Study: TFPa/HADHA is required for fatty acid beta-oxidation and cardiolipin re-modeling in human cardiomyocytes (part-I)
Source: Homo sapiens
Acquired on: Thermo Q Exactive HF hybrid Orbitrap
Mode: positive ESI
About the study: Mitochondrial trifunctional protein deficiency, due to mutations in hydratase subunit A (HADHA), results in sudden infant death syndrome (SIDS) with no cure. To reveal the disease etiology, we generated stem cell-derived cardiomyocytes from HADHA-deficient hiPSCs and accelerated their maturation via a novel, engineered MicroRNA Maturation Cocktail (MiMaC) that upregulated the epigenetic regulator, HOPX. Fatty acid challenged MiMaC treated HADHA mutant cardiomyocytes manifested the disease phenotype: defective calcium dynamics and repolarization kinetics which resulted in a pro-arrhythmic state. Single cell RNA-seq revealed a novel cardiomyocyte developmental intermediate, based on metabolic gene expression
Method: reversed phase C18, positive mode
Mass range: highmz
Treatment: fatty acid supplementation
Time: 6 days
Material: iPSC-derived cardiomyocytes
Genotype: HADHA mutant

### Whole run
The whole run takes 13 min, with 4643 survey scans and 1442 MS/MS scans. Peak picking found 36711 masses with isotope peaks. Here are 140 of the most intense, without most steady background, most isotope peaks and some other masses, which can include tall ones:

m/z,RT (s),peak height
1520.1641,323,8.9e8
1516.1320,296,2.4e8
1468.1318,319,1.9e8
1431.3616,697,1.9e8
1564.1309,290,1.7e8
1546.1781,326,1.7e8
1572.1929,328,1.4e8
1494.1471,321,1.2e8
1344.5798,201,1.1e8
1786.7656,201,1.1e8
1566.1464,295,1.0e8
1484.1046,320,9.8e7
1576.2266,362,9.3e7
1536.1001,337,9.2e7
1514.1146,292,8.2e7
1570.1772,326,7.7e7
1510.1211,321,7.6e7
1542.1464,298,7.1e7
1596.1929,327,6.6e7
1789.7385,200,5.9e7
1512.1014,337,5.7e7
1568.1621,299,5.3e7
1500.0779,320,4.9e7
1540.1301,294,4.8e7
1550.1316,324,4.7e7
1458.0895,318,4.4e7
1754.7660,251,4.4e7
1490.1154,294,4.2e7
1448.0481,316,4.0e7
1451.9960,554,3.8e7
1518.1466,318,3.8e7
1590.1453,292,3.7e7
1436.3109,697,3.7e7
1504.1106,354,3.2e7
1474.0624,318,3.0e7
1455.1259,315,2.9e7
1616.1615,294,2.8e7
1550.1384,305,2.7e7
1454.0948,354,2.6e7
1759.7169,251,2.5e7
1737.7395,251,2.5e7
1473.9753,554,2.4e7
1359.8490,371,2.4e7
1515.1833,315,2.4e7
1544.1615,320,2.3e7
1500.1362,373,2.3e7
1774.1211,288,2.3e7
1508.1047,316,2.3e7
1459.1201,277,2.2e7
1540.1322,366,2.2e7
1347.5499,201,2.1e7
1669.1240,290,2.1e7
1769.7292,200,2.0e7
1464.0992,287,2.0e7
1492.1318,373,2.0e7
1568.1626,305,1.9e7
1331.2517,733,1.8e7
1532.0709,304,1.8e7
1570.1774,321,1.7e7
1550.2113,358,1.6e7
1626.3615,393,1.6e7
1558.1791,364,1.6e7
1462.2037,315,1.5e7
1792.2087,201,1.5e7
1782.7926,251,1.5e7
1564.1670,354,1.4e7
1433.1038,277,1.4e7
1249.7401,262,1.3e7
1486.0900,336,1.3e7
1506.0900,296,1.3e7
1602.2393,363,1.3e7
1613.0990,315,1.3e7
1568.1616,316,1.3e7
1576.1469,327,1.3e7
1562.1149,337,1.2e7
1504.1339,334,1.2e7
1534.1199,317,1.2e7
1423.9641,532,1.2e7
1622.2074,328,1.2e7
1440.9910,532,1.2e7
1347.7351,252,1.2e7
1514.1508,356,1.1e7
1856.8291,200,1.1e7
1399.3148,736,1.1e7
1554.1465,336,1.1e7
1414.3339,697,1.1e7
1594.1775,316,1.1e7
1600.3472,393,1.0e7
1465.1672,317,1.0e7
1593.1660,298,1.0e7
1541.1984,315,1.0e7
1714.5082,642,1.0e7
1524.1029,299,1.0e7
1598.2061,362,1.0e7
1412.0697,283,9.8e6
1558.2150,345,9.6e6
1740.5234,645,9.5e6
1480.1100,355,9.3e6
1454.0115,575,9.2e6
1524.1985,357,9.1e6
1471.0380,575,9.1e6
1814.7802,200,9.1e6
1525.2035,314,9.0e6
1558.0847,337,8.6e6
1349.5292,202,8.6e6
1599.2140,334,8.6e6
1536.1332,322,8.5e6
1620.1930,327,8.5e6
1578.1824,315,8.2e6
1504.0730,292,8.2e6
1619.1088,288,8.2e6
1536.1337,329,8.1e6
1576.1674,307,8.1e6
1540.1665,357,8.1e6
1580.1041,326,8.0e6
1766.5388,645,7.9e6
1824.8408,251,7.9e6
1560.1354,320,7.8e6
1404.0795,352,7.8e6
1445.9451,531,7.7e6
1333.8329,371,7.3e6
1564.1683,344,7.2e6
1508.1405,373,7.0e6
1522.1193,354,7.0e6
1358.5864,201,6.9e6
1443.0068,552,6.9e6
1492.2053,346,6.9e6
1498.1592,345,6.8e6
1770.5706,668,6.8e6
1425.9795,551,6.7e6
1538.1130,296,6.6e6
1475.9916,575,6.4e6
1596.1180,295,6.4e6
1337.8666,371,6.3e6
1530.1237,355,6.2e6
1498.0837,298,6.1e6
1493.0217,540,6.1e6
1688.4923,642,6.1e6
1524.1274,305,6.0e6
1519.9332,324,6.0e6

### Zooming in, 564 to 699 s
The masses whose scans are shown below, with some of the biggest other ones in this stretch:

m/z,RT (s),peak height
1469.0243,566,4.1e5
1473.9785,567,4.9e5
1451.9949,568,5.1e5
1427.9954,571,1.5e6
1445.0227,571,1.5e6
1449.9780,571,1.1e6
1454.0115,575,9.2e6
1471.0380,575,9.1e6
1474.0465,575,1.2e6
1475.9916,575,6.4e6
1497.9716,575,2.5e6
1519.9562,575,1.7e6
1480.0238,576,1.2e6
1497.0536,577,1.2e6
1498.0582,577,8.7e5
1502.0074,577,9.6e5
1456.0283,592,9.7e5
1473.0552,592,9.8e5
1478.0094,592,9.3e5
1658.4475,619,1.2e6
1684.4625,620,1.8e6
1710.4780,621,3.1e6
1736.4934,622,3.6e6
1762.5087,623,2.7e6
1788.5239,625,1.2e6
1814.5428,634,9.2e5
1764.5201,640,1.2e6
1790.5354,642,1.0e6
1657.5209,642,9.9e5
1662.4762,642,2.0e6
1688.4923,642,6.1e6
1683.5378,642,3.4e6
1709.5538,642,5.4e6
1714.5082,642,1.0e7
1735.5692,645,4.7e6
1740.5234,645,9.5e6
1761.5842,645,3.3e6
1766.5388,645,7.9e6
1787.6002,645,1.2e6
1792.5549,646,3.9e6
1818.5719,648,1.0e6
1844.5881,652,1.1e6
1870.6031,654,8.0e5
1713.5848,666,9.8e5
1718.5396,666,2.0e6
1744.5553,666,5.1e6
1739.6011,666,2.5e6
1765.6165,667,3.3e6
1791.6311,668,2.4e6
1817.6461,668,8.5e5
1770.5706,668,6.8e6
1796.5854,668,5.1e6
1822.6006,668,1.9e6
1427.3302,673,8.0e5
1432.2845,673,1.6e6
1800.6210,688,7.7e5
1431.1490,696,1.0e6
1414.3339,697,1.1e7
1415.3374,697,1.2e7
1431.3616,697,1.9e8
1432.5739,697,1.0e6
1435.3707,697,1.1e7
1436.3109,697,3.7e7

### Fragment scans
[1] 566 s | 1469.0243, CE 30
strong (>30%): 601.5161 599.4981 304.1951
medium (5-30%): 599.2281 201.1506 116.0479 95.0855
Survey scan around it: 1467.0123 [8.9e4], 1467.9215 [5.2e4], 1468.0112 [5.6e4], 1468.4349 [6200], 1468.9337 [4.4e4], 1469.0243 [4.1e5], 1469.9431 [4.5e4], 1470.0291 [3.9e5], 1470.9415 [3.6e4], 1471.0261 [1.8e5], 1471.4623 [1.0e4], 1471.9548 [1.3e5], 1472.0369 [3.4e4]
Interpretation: Best ion formula, uncertain: C81H148NO17P2+. Much of the strong signal is not assigned to this ion.

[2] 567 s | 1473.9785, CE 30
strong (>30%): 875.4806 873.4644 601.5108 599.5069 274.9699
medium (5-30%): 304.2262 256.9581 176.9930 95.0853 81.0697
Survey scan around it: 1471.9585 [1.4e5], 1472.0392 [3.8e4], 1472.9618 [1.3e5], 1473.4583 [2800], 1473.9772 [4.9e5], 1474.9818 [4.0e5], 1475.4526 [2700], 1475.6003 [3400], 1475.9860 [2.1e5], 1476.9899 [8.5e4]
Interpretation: Likely the lipid CL 72:7 (C81H144O17P2, [M+Na]+).

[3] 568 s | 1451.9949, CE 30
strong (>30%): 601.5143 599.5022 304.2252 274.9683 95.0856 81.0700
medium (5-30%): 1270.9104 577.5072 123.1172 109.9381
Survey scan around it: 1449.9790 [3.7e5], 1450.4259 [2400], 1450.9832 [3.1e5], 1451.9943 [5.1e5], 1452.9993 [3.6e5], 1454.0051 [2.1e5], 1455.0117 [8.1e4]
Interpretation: Composition C81H145O17P2+; not identified further. This ion alone may not settle the call.

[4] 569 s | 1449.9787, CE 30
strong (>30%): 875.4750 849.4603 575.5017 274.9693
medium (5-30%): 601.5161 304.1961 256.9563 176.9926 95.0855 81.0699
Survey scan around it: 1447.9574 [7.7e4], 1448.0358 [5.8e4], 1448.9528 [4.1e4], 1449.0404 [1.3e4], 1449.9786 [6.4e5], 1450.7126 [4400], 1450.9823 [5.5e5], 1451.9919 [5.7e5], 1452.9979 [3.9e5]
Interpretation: Best ion formula, uncertain: C79H144NaO17P2+.
Annotated peaks: 274.9693 C3H10NaO9P2+; 176.9926 C3H7NaO5P+; 95.0855 C7H11+; 81.0699 C6H9+

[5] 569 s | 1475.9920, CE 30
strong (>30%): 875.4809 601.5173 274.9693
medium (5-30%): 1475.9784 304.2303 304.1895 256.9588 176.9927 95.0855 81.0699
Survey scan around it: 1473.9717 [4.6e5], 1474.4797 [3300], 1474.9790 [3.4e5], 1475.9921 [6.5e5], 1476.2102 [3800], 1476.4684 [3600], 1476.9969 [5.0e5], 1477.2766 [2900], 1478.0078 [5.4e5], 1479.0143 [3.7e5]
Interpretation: A weak lead: CL 72:6, C81H146O17P2, [M+Na]+.
Annotated peaks: 1475.9784 precursor; 274.9693 C3H10NaO9P2+; 256.9588 C3H8NaO8P2+; 176.9927 C3H7NaO5P+; 95.0855 C7H11+; 81.0699 C6H9+

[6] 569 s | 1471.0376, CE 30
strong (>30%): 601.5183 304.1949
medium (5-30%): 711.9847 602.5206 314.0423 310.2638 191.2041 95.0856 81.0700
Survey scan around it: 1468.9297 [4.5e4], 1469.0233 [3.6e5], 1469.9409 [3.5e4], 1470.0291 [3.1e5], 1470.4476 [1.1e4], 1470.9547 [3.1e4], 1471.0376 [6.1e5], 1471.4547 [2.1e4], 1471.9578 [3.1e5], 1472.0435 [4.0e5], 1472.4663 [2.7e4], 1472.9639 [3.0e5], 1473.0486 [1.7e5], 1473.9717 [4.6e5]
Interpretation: Appears at about the same time as scan 5, and together they fit one molecule, C81H146O17P2, as [M+Na]+ there and [M+NH4]+ here. That would make the ion C81H150NO17P2+.

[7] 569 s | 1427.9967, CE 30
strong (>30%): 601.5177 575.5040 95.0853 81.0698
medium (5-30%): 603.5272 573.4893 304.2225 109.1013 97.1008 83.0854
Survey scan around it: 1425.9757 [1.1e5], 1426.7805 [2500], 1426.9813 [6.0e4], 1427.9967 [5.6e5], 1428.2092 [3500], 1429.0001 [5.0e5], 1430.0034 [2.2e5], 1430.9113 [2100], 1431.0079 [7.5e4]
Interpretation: Appears at about the same time as scan 4, and the two masses fit one molecule, C79H144O17P2, as [M+Na]+ there and [M+H]+ here. So this ion is probably C79H145O17P2+.

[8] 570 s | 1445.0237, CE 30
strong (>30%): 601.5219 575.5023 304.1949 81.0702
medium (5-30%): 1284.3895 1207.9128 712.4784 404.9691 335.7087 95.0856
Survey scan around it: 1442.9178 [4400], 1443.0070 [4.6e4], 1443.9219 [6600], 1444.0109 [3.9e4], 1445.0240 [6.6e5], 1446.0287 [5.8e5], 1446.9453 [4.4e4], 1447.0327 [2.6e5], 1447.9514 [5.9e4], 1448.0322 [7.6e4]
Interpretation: Elutes with scan 4, and together they fit one molecule, C79H144O17P2, as [M+Na]+ there and [M+NH4]+ here. So this ion is probably C79H148NO17P2+.

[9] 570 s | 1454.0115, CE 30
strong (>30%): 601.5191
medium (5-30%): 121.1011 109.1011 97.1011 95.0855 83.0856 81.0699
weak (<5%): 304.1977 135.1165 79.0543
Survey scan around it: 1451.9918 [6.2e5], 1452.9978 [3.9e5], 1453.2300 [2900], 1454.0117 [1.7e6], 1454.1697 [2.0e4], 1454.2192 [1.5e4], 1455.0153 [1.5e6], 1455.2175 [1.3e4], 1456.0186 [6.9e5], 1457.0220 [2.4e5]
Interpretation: Comes out with scan 5, and together they fit one molecule, C81H146O17P2, as [M+Na]+ there and [M+H]+ here. So this ion is probably C81H147O17P2+.

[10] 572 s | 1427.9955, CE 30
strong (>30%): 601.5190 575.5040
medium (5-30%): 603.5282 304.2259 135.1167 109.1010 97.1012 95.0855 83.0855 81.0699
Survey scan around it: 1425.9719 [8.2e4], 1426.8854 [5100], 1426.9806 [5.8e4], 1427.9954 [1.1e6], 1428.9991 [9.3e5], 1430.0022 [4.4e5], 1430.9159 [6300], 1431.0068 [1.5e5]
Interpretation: Comes out with scan 4, and the two masses fit one molecule, C79H144O17P2, as [M+Na]+ there and [M+H]+ here. The ion is then C79H145O17P2+.

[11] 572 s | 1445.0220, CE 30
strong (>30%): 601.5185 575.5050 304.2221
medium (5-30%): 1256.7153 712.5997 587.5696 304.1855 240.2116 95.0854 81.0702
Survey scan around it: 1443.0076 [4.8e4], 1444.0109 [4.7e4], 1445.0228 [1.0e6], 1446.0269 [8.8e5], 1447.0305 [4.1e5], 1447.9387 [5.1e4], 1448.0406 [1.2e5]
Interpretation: Elutes with scan 4, and together they fit one molecule, C79H144O17P2, as [M+Na]+ there and [M+NH4]+ here. So this ion is probably C79H148NO17P2+.

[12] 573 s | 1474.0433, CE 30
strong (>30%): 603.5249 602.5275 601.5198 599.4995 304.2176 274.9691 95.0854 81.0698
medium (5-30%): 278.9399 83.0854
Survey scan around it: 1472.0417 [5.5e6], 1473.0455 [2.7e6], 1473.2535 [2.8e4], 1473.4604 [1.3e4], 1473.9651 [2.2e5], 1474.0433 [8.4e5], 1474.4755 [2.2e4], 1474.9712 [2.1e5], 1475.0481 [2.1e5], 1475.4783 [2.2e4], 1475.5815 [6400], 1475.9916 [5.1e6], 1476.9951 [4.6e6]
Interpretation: Low-mass fragments fit 95.0854 C7H11+, 83.0854 C6H11+, 81.0698 C6H9+.

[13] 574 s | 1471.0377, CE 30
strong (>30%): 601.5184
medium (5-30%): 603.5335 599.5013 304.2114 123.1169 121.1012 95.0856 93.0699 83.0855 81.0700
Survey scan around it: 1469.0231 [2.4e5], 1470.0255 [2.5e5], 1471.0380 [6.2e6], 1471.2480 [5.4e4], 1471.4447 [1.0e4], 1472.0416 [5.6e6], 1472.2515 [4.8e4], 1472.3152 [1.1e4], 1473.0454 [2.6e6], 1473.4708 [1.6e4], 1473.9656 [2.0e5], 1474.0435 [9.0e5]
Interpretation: Comes out with scan 5, and together they fit one molecule, C81H146O17P2, as [M+Na]+ there and [M+NH4]+ here. That would make the ion C81H150NO17P2+.

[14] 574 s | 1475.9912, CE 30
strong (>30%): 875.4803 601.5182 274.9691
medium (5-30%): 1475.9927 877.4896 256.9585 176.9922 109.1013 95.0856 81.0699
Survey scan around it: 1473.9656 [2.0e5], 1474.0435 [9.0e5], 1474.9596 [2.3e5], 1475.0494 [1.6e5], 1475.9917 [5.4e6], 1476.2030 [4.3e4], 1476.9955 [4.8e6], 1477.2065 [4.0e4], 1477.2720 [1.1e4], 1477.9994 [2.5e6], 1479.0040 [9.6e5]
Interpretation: Best ion formula, uncertain: C81H146NaO17P2+. Class: Glycerophospholipids.
Annotated peaks: 1475.9927 precursor; 274.9691 C3H10NaO9P2+; 256.9585 C3H8NaO8P2+; 176.9922 C3H7NaO5P+; 109.1013 C8H13+; 95.0856 C7H11+; 81.0699 C6H9+

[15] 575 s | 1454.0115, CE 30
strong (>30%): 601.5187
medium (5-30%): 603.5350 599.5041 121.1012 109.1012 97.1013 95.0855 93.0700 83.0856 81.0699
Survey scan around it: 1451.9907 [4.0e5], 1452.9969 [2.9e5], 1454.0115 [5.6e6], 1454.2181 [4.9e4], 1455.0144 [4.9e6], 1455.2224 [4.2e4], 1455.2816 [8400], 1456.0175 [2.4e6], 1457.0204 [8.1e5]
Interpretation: Elutes with scan 5, and together they fit one molecule, C81H146O17P2, as [M+Na]+ there and [M+H]+ here. So this ion is probably C81H147O17P2+.

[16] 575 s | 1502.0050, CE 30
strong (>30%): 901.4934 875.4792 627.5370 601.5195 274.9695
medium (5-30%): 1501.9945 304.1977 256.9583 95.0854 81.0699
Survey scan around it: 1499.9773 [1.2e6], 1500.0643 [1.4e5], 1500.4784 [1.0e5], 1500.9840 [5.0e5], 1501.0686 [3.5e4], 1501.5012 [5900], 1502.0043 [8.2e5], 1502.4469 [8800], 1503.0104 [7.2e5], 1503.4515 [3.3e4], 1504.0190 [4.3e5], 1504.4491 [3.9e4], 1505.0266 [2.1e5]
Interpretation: A weak lead: CL 74:7, C83H148O17P2, [M+Na]+. This ion alone may not settle the call.
Annotated peaks: 1501.9945 precursor; 274.9695 C3H10NaO9P2+; 256.9583 C3H8NaO8P2+; 95.0854 C7H11+; 81.0699 C6H9+

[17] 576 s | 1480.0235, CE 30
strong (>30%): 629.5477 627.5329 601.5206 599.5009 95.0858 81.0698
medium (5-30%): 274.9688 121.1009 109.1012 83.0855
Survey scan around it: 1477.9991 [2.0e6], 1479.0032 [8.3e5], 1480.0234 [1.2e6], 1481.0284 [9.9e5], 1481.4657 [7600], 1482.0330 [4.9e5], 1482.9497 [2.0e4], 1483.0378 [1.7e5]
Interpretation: Comes out with scan 16, and together they fit one molecule, C83H148O17P2, as [M+Na]+ there and [M+H]+ here. The ion is then C83H149O17P2+.

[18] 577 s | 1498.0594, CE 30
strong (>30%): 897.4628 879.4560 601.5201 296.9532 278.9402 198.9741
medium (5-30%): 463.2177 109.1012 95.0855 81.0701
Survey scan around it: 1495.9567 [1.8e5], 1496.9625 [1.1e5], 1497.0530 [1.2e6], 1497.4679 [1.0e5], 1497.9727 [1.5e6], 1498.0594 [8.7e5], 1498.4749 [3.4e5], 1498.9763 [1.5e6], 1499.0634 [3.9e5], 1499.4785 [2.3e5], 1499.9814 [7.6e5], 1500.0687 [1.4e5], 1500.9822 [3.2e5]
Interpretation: Best ion formula, uncertain: C83H152NO17P2+. What was isolated is the M+1 isotope of that ion. The spectrum may be mixed.

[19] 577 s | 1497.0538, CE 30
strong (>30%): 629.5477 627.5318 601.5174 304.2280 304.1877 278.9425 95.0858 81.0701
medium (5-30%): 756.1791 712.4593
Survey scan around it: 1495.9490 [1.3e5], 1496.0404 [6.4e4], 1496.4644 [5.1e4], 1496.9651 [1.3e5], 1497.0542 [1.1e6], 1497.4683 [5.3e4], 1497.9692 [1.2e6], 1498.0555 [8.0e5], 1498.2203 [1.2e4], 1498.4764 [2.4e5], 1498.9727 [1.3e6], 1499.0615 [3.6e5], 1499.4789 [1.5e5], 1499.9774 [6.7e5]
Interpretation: Comes out with scan 16, and together they fit one molecule, C83H148O17P2, as [M+Na]+ there and [M+NH4]+ here. The ion is then C83H152NO17P2+.

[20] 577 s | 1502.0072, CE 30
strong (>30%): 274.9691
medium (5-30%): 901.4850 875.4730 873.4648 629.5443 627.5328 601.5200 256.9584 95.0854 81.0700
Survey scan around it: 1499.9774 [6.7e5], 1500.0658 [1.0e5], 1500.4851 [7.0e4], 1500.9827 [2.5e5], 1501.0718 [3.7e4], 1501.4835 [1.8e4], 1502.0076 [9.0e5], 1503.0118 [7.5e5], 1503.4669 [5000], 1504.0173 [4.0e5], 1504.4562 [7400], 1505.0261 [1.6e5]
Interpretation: A weak lead: CL 74:7, C83H148O17P2, [M+Na]+. This ion alone may not settle the call.
Annotated peaks: 274.9691 C3H10NaO9P2+; 256.9584 C3H8NaO8P2+; 95.0854 C7H11+; 81.0700 C6H9+

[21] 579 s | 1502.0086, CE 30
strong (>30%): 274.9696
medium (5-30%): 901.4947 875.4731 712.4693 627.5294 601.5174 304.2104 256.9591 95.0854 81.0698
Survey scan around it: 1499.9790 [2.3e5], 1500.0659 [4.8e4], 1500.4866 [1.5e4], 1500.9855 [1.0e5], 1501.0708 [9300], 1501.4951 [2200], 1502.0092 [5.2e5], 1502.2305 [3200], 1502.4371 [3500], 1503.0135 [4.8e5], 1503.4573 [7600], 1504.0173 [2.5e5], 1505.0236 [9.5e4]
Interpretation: A weak lead: CL 74:7, C83H148O17P2, [M+Na]+. This ion alone may not settle the call.
Annotated peaks: 274.9696 C3H10NaO9P2+; 256.9591 C3H8NaO8P2+; 95.0854 C7H11+; 81.0698 C6H9+

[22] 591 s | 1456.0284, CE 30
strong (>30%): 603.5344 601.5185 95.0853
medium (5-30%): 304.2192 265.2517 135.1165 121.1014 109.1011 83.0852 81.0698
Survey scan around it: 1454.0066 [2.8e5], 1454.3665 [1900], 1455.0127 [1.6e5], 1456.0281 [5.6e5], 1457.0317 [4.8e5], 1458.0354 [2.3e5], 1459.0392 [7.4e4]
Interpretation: Composition C81H149O17P2+; not identified further. Much of the strong signal is not assigned to this ion.

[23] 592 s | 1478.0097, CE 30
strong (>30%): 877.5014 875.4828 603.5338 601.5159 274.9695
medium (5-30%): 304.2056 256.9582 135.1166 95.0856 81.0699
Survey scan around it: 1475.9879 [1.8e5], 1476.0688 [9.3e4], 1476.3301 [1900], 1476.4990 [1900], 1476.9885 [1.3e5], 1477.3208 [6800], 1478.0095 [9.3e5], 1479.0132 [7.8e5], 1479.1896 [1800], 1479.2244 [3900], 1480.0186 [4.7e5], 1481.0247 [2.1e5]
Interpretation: Best ion formula, uncertain: C81H148NaO17P2+.
Annotated peaks: 274.9695 C3H10NaO9P2+; 256.9582 C3H8NaO8P2+; 135.1166 C10H15+; 95.0856 C7H11+; 81.0699 C6H9+

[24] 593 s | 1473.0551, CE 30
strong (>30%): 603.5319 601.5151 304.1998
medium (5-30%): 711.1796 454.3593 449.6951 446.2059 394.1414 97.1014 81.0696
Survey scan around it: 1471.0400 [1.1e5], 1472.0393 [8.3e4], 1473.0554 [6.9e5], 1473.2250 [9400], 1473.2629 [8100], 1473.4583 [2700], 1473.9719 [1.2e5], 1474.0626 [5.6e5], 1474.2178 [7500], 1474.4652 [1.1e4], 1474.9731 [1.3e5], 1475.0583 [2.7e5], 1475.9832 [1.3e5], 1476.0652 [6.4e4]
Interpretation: Comes out with scan 23, and the two masses fit one molecule, C81H148O17P2, as [M+Na]+ there and [M+NH4]+ here. The ion is then C81H152NO17P2+.

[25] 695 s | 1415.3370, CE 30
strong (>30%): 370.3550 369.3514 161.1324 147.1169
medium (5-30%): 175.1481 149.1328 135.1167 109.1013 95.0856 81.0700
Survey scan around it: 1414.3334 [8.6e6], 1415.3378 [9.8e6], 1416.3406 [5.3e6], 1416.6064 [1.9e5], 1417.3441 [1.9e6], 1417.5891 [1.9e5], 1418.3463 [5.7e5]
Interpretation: Low-mass fragments fit 161.1324 C12H17+, 149.1328 C11H17+, 147.1169 C11H15+, 135.1167 C10H15+, 109.1013 C8H13+, 95.0856 C7H11+, 81.0700 C6H9+.

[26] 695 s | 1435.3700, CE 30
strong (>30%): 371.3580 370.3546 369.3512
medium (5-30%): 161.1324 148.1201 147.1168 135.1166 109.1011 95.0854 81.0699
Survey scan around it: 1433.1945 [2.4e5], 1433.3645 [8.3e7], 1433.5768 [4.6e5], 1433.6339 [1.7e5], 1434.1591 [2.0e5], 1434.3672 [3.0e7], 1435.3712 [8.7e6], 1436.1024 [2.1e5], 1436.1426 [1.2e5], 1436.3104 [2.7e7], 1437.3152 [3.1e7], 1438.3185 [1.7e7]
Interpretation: Low-mass fragments fit 161.1324 C12H17+, 147.1168 C11H15+, 135.1166 C10H15+, 109.1011 C8H13+, 95.0854 C7H11+, 81.0699 C6H9+.

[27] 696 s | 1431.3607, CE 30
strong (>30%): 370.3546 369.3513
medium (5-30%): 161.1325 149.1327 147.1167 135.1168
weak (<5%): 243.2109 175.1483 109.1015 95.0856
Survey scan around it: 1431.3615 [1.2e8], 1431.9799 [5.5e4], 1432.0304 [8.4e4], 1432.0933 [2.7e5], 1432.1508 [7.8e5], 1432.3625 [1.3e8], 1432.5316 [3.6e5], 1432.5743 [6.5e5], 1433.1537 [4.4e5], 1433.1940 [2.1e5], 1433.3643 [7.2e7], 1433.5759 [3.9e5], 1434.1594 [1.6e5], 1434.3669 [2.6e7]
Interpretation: Low-mass fragments fit 161.1325 C12H17+, 149.1327 C11H17+, 147.1167 C11H15+, 135.1168 C10H15+.

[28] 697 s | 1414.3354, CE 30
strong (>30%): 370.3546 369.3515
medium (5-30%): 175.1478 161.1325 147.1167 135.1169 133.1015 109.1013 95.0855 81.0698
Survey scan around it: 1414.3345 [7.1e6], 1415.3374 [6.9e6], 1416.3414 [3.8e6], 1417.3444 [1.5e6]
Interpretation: Low-mass fragments fit 161.1325 C12H17+, 147.1167 C11H15+, 135.1169 C10H15+, 133.1015 C10H13+, 109.1013 C8H13+, 95.0855 C7H11+, 81.0698 C6H9+.

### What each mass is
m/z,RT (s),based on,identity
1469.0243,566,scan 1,tentatively C81H148NO17P2+ (the spectrum may be mixed)
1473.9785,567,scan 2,"likely CL 72:7, C81H144O17P2 [M+Na]+"
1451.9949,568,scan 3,probably C81H145O17P2+
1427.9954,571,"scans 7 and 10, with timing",probably [M+H]+ of the molecule that gives 1449.9780 (tentatively C79H144O17P2)
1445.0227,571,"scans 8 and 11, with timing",probably [M+NH4]+ of the molecule that gives 1449.9780 (tentatively C79H144O17P2)
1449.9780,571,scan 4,"tentatively C79H144NaO17P2+, which with 1427.9954 and 1445.0227 fits [M+Na]+ of C79H144O17P2"
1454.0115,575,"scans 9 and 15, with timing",probably [M+H]+ of the molecule that gives 1475.9916 (tentatively CL 72:6)
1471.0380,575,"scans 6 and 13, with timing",probably [M+NH4]+ of the molecule that gives 1475.9916 (tentatively CL 72:6)
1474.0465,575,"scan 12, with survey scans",probably an isotope peak of 1471.0380
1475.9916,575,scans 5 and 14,"tentatively CL 72:6, C81H146O17P2 [M+Na]+"
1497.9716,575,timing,probably [M+2Na-H]+ of the molecule that gives 1475.9916 (tentatively CL 72:6)
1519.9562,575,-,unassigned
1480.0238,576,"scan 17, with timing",probably [M+H]+ of the molecule that gives 1502.0074 (tentatively CL 74:7)
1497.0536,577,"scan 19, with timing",probably [M+NH4]+ of the molecule that gives 1502.0074 (tentatively CL 74:7)
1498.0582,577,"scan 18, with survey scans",probably an isotope peak of 1497.0536
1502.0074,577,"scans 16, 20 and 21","tentatively CL 74:7, C83H148O17P2 [M+Na]+"
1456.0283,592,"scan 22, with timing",probably [M+H]+ of the molecule that gives 1478.0094 (tentatively C81H148O17P2)
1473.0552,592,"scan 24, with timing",probably [M+NH4]+ of the molecule that gives 1478.0094 (tentatively C81H148O17P2)
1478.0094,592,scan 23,"tentatively C81H148NaO17P2+, which with 1456.0283 and 1473.0552 fits [M+Na]+ of C81H148O17P2"
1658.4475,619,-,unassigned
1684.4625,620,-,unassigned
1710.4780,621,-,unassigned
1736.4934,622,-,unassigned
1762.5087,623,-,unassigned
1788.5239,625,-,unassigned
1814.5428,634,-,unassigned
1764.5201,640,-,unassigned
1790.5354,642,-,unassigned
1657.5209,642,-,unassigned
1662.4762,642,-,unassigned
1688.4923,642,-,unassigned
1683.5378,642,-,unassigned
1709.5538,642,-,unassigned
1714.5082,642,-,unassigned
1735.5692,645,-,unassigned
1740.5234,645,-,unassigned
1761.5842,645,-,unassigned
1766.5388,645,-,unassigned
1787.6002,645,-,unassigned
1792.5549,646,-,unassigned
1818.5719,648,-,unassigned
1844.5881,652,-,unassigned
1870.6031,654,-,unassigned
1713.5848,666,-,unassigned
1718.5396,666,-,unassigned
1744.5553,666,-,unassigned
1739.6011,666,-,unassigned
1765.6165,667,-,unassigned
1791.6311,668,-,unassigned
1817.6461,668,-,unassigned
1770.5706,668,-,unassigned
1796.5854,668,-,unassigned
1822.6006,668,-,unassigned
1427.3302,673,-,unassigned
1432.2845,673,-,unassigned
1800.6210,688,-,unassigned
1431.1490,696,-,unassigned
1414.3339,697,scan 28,unassigned
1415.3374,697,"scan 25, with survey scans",probably an isotope peak of 1414.3339
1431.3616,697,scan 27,unassigned
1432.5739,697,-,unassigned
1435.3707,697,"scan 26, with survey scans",probably an isotope peak of 1431.3616
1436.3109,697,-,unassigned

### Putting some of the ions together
- At 571 s, 3 masses probably come from one molecule, C79H144O17P2: 1449.9780 [M+Na]+, 1427.9954 [M+H]+ and 1445.0227 [M+NH4]+.
- At 575 s, 4 masses probably come from one molecule, tentatively CL 72:6 (C81H146O17P2): 1475.9916 [M+Na]+, 1454.0115 [M+H]+, 1471.0380 [M+NH4]+ and 1497.9716 [M+2Na-H]+.
- At 577 s, 3 masses probably come from one molecule, tentatively CL 74:7 (C83H148O17P2): 1502.0074 [M+Na]+, 1480.0238 [M+H]+ and 1497.0536 [M+NH4]+.
- At 592 s, 3 masses probably come from one molecule, C81H148O17P2: 1478.0094 [M+Na]+, 1456.0283 [M+H]+ and 1473.0552 [M+NH4]+.